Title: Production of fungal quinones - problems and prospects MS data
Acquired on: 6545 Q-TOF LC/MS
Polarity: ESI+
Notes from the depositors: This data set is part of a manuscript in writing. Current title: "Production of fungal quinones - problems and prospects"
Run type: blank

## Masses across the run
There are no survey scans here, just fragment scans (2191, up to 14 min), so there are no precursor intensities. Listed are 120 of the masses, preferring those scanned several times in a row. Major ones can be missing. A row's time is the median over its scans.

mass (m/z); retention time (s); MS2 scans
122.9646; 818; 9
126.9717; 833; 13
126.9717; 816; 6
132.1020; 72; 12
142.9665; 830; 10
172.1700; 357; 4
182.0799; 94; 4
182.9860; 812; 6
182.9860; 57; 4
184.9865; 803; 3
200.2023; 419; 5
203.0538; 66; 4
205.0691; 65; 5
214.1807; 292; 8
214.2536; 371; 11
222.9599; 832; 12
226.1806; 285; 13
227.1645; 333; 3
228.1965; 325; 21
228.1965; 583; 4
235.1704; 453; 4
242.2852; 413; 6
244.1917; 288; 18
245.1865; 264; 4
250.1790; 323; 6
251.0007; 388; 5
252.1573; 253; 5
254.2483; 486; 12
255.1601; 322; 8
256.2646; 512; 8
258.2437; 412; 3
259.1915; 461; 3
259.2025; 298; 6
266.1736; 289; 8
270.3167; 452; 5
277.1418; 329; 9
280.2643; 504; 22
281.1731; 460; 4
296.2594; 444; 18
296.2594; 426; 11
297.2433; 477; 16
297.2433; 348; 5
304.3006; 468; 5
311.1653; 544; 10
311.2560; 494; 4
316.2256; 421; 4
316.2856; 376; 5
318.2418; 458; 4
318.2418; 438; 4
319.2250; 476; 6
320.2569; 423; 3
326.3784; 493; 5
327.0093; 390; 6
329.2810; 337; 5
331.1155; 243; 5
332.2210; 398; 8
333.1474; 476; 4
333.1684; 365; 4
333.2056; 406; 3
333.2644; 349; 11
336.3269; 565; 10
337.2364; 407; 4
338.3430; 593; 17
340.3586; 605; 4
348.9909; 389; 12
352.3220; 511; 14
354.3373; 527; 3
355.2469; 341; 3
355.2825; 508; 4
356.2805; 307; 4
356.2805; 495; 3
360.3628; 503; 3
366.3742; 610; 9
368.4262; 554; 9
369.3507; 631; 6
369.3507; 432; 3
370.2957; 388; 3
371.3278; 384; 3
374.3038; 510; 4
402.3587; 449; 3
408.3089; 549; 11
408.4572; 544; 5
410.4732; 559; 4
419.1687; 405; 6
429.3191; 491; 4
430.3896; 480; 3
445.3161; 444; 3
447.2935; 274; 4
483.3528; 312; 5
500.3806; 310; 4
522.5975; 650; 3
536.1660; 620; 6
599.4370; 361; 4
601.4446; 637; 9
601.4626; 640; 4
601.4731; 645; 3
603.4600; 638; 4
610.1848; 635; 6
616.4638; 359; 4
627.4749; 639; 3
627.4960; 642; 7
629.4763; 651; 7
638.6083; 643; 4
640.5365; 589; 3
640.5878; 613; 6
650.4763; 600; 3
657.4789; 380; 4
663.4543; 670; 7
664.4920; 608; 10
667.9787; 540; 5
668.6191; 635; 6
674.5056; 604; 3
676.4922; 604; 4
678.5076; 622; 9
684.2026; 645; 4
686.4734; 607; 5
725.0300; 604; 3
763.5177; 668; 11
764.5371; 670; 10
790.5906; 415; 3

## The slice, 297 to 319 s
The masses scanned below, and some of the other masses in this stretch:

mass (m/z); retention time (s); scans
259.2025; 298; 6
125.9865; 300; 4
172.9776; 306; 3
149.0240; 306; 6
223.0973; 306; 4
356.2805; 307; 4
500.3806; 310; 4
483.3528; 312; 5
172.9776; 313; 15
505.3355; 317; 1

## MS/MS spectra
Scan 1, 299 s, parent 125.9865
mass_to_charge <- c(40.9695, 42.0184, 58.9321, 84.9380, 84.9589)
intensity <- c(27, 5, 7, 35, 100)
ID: Likely inorganic or metal-containing ion. A better scan would help confirm this. Estimated probability 0.73.

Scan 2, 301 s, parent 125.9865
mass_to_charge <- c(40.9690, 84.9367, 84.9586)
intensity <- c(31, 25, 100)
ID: Likely inorganic or metal-containing ion. A better scan would help confirm this. Estimated probability 0.72.

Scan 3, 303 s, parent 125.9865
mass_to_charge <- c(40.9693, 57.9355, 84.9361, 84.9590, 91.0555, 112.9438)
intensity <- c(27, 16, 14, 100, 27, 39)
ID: Likely inorganic or metal-containing ion. A better scan would help confirm this. Estimated probability 0.78.

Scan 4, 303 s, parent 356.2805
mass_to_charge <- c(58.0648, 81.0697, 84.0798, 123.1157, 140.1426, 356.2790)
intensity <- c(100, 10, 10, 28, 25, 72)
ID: The ion is C20H38NO4+. Estimated probability 1.00.
Annotated peaks:
- 58.0648 C3H8N+
- 81.0697 C6H9+
- 84.0798 C5H10N+
- 123.1157 C9H15+
- 140.1426 C9H18N+
- 356.2790 C20H38NO4+ precursor

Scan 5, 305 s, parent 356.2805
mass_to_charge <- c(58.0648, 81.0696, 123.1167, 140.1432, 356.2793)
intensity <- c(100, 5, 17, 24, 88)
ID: The ion is C20H38NO4+. Estimated probability 1.00.
Annotated peaks:
- 58.0648 C3H8N+
- 81.0696 C6H9+
- 123.1167 C9H15+
- 140.1432 C9H18N+
- 356.2793 C20H38NO4+ precursor

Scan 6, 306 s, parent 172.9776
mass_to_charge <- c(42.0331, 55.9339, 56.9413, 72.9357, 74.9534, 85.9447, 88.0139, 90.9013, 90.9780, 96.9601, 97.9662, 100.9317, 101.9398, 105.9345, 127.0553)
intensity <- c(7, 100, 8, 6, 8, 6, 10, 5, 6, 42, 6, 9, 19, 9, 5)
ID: Likely inorganic or metal-containing ion. Estimated probability 0.80.

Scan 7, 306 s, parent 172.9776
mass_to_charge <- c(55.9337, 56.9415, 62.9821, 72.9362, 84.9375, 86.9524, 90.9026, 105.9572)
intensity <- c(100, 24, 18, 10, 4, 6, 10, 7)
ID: Likely inorganic or metal-containing ion. Estimated probability 0.80.

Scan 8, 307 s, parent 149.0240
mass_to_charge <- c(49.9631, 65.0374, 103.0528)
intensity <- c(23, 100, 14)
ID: Best ion formula, uncertain: C8H5O3+. May be an in-source fragment. Estimated probability 0.52.
Annotated peaks:
- 65.0374 C5H5+ loss of C3O3

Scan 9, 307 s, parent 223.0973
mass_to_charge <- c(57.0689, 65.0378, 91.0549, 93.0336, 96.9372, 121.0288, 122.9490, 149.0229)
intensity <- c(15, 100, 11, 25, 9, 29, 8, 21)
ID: [M+H]+ of C12H14O4; best candidate, uncertain: Diethyl phthalate, CCOC(=O)c1ccccc1C(=O)OCC. Estimated probability 0.52.
Candidates for C12H14O4 [M+H]+, with the chance of each:
- Diethyl phthalate, CCOC(=O)c1ccccc1C(=O)OCC (52%)
- Monobutyl phthalate, CCCCOC(=O)c1ccccc1C(=O)O (6%)
- 3,3-diethoxy-2-benzofuran-1-one, CCOC1(OCC)OC(=O)c2ccccc21 (4%)
- not listed (38%)
Annotated peaks:
- 57.0689 C4H9+
- 65.0378 C5H5+
- 91.0549 C7H7+
- 93.0336 C6H5O+
- 121.0288 C7H5O2+
- 149.0229 C8H5O3+ loss of C4H10O

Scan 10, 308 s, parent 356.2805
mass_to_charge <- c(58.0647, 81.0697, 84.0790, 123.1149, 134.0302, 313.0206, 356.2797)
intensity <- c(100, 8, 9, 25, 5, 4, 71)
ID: The ion is C20H38NO4+. A better scan would help confirm this. Estimated probability 0.97.
Annotated peaks:
- 58.0647 C3H8N+
- 81.0697 C6H9+
- 356.2797 C20H38NO4+ precursor

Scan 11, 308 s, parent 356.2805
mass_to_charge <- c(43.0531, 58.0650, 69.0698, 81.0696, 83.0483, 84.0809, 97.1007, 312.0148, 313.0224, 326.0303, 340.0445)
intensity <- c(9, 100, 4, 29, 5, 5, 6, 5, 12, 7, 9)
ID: The ion is C20H38NO4+. Estimated probability 0.99.
Annotated peaks:
- 58.0650 C3H8N+
- 69.0698 C5H9+
- 81.0696 C6H9+
- 83.0483 C5H7O+
- 84.0809 C5H10N+
- 97.1007 C7H13+

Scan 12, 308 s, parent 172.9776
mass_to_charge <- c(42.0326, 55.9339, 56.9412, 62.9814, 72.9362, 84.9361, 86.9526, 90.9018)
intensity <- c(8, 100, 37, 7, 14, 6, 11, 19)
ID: Likely inorganic or metal-containing ion. Estimated probability 0.80.

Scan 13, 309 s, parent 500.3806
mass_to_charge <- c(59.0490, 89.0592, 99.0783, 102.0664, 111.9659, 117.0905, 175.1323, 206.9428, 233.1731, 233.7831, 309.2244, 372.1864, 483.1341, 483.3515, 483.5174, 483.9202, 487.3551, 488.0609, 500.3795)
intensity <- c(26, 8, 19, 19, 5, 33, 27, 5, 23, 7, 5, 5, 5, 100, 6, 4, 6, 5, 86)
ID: Tentatively PPG (8), CC(O)COC(C)COC(C)COC(C)COC(C)COC(C)COC(C)COC(C)CO or a related isomer (C24H50O9, [M+NH4]+). Estimated probability 0.64.
Candidates for C24H50O9 [M+NH4]+, with the chance of each:
- PPG (8), CC(O)COC(C)COC(C)COC(C)COC(C)COC(C)COC(C)COC(C)CO (19%)
- CC(O)COC(C)COC(C)COC(C)COCC(C)OCC(C)OCC(C)OCC(C)O (7%)
- OCCCOCCCOCCCOCCCOCCCOCCCOCCCOCCCO (6%)
- not listed (68%)
Annotated peaks:
- 59.0490 C3H7O+
- 89.0592 C4H9O2+
- 117.0905 C6H13O2+
- 175.1323 C9H19O3+
- 233.1731 C12H25O4+
- 483.3515 C24H51O9+ loss of NH3
- 500.3795 C24H54NO9+ precursor

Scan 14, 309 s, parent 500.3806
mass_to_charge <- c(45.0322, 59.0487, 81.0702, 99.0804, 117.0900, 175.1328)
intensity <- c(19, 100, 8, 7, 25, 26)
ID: [M+NH4]+ of C24H50O9; best candidate, uncertain: PPG (8), CC(O)COC(C)COC(C)COC(C)COC(C)COC(C)COC(C)COC(C)CO. Estimated probability 0.69.
Candidates for C24H50O9 [M+NH4]+, with the chance of each:
- PPG (8), CC(O)COC(C)COC(C)COC(C)COC(C)COC(C)COC(C)COC(C)CO (69%)
- CC(O)COC(C)COC(C)COC(C)COCC(C)OCC(C)OCC(C)OCC(C)O (6%)
- not listed (25%)
Annotated peaks:
- 59.0487 C3H7O+
- 81.0702 C6H9+
- 99.0804 C6H11O+
- 117.0900 C6H13O2+
- 175.1328 C9H19O3+

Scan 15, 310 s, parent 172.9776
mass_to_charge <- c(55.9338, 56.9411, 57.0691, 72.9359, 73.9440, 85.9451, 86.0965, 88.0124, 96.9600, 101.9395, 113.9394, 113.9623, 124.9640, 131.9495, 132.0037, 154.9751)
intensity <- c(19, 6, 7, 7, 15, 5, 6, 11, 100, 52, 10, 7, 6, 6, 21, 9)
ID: Likely inorganic or metal-containing ion. Estimated probability 0.80.

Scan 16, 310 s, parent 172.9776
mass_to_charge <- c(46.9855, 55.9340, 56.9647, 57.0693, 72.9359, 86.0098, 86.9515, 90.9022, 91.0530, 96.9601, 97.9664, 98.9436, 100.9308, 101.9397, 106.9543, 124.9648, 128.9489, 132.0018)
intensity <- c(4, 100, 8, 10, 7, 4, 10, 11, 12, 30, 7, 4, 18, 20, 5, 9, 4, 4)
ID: Likely inorganic or metal-containing ion. Estimated probability 0.80.

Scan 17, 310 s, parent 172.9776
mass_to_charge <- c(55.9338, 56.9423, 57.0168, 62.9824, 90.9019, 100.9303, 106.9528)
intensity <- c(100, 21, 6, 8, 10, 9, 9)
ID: Likely inorganic or metal-containing ion. Estimated probability 0.80.

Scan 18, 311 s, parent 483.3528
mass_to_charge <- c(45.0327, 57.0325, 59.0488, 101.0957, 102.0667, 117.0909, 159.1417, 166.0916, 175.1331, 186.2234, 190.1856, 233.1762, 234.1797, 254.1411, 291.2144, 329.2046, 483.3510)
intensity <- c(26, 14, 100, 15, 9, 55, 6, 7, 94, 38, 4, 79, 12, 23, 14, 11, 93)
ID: Appears at about the same time as scan 13, and the two masses fit one molecule, C24H50O9, as [M+NH4]+ there and [M+H]+ here. [M+H]+ of C24H50O9, probably PPG (8), CC(O)COC(C)COC(C)COC(C)COC(C)COC(C)COC(C)COC(C)CO. Estimated probability 0.79.
Candidates for C24H50O9 [M+H]+, with the chance of each:
- PPG (8), CC(O)COC(C)COC(C)COC(C)COC(C)COC(C)COC(C)COC(C)CO (79%)
- not listed (21%)
Annotated peaks:
- 45.0327 C2H5O+
- 57.0325 C3H5O+
- 59.0488 C3H7O+
- 101.0957 C6H13O+
- 117.0909 C6H13O2+
- 175.1331 C9H19O3+
- 291.2144 C15H31O5+
- 483.3510 C24H51O9+ precursor

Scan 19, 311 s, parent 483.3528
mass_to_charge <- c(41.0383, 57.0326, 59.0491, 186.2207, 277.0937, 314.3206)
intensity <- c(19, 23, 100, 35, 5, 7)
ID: Appears at about the same time as scan 13, and together they fit one molecule, C24H50O9, as [M+NH4]+ there and [M+H]+ here. [M+H]+ of C24H50O9, probably PPG (8), CC(O)COC(C)COC(C)COC(C)COC(C)COC(C)COC(C)COC(C)CO. Estimated probability 0.71.
Candidates for C24H50O9 [M+H]+, with the chance of each:
- PPG (8), CC(O)COC(C)COC(C)COC(C)COC(C)COC(C)COC(C)COC(C)CO (71%)
- not listed (29%)
Annotated peaks:
- 41.0383 C3H5+
- 57.0326 C3H5O+
- 59.0491 C3H7O+

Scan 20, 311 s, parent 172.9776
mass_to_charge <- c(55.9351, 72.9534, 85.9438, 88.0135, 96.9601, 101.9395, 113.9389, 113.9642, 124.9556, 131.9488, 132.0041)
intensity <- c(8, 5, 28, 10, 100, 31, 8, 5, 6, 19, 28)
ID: Likely inorganic or metal-containing ion. Estimated probability 0.80.

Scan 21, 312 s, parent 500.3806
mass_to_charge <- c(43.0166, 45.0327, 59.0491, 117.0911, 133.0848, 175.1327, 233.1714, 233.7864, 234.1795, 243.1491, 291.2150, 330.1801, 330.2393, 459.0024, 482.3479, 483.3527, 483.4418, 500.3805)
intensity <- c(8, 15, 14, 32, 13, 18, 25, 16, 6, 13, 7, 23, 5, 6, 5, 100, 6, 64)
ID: Appears at about the same time as scan 18, and together they fit one molecule, C24H50O9, as [M+H]+ there and [M+NH4]+ here. [M+NH4]+ of C24H50O9; best candidate, uncertain: PPG (8), CC(O)COC(C)COC(C)COC(C)COC(C)COC(C)COC(C)COC(C)CO. A better scan would help confirm this. Estimated probability 0.67.
Candidates for C24H50O9 [M+NH4]+, with the chance of each:
- PPG (8), CC(O)COC(C)COC(C)COC(C)COC(C)COC(C)COC(C)COC(C)CO (67%)
- CC(O)COC(C)COC(C)COC(C)COCC(C)OCC(C)OCC(C)OCC(C)O (5%)
- not listed (28%)
Annotated peaks:
- 45.0327 C2H5O+
- 59.0491 C3H7O+
- 117.0911 C6H13O2+
- 133.0848 C6H13O3+
- 175.1327 C9H19O3+
- 483.3527 C24H51O9+ loss of NH3
- 500.3805 C24H54NO9+ precursor

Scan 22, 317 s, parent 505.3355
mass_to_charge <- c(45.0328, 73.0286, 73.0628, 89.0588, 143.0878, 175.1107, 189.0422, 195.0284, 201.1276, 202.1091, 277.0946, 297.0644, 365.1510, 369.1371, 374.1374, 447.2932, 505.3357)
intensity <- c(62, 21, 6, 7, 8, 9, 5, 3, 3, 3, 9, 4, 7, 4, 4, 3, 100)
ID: By mass alone: 89.0588 C4H9O2+, 73.0286 C3H5O2+, 45.0328 C2H5O+. Formula: undetermined. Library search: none.

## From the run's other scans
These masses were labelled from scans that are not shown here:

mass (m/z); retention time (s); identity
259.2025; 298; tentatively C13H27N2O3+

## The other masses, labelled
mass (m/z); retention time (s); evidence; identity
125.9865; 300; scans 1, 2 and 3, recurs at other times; probably an inorganic or metal-containing ion (perhaps background, or a peak's tail)
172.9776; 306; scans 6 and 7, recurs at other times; probably an inorganic or metal-containing ion (perhaps background, or a peak's tail)
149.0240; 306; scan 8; tentatively C8H5O3+
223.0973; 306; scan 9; tentatively Diethyl phthalate, C12H14O4 [M+H]+, usually a lab contaminant
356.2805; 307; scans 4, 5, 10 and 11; C20H38NO4+
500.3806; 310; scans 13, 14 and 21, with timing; probably [M+NH4]+ of the molecule that gives 483.3528 (likely PPG (8)), usually a lab contaminant
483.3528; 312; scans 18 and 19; likely PPG (8), C24H50O9 [M+H]+, usually a lab contaminant
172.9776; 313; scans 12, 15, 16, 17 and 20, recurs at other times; probably an inorganic or metal-containing ion (perhaps background, or a peak's tail)
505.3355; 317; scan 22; unknown

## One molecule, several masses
- At 312 s, 2 masses probably come from one molecule, likely PPG (8) (C24H50O9), usually a lab contaminant: 483.3528 [M+H]+ and 500.3806 [M+NH4]+.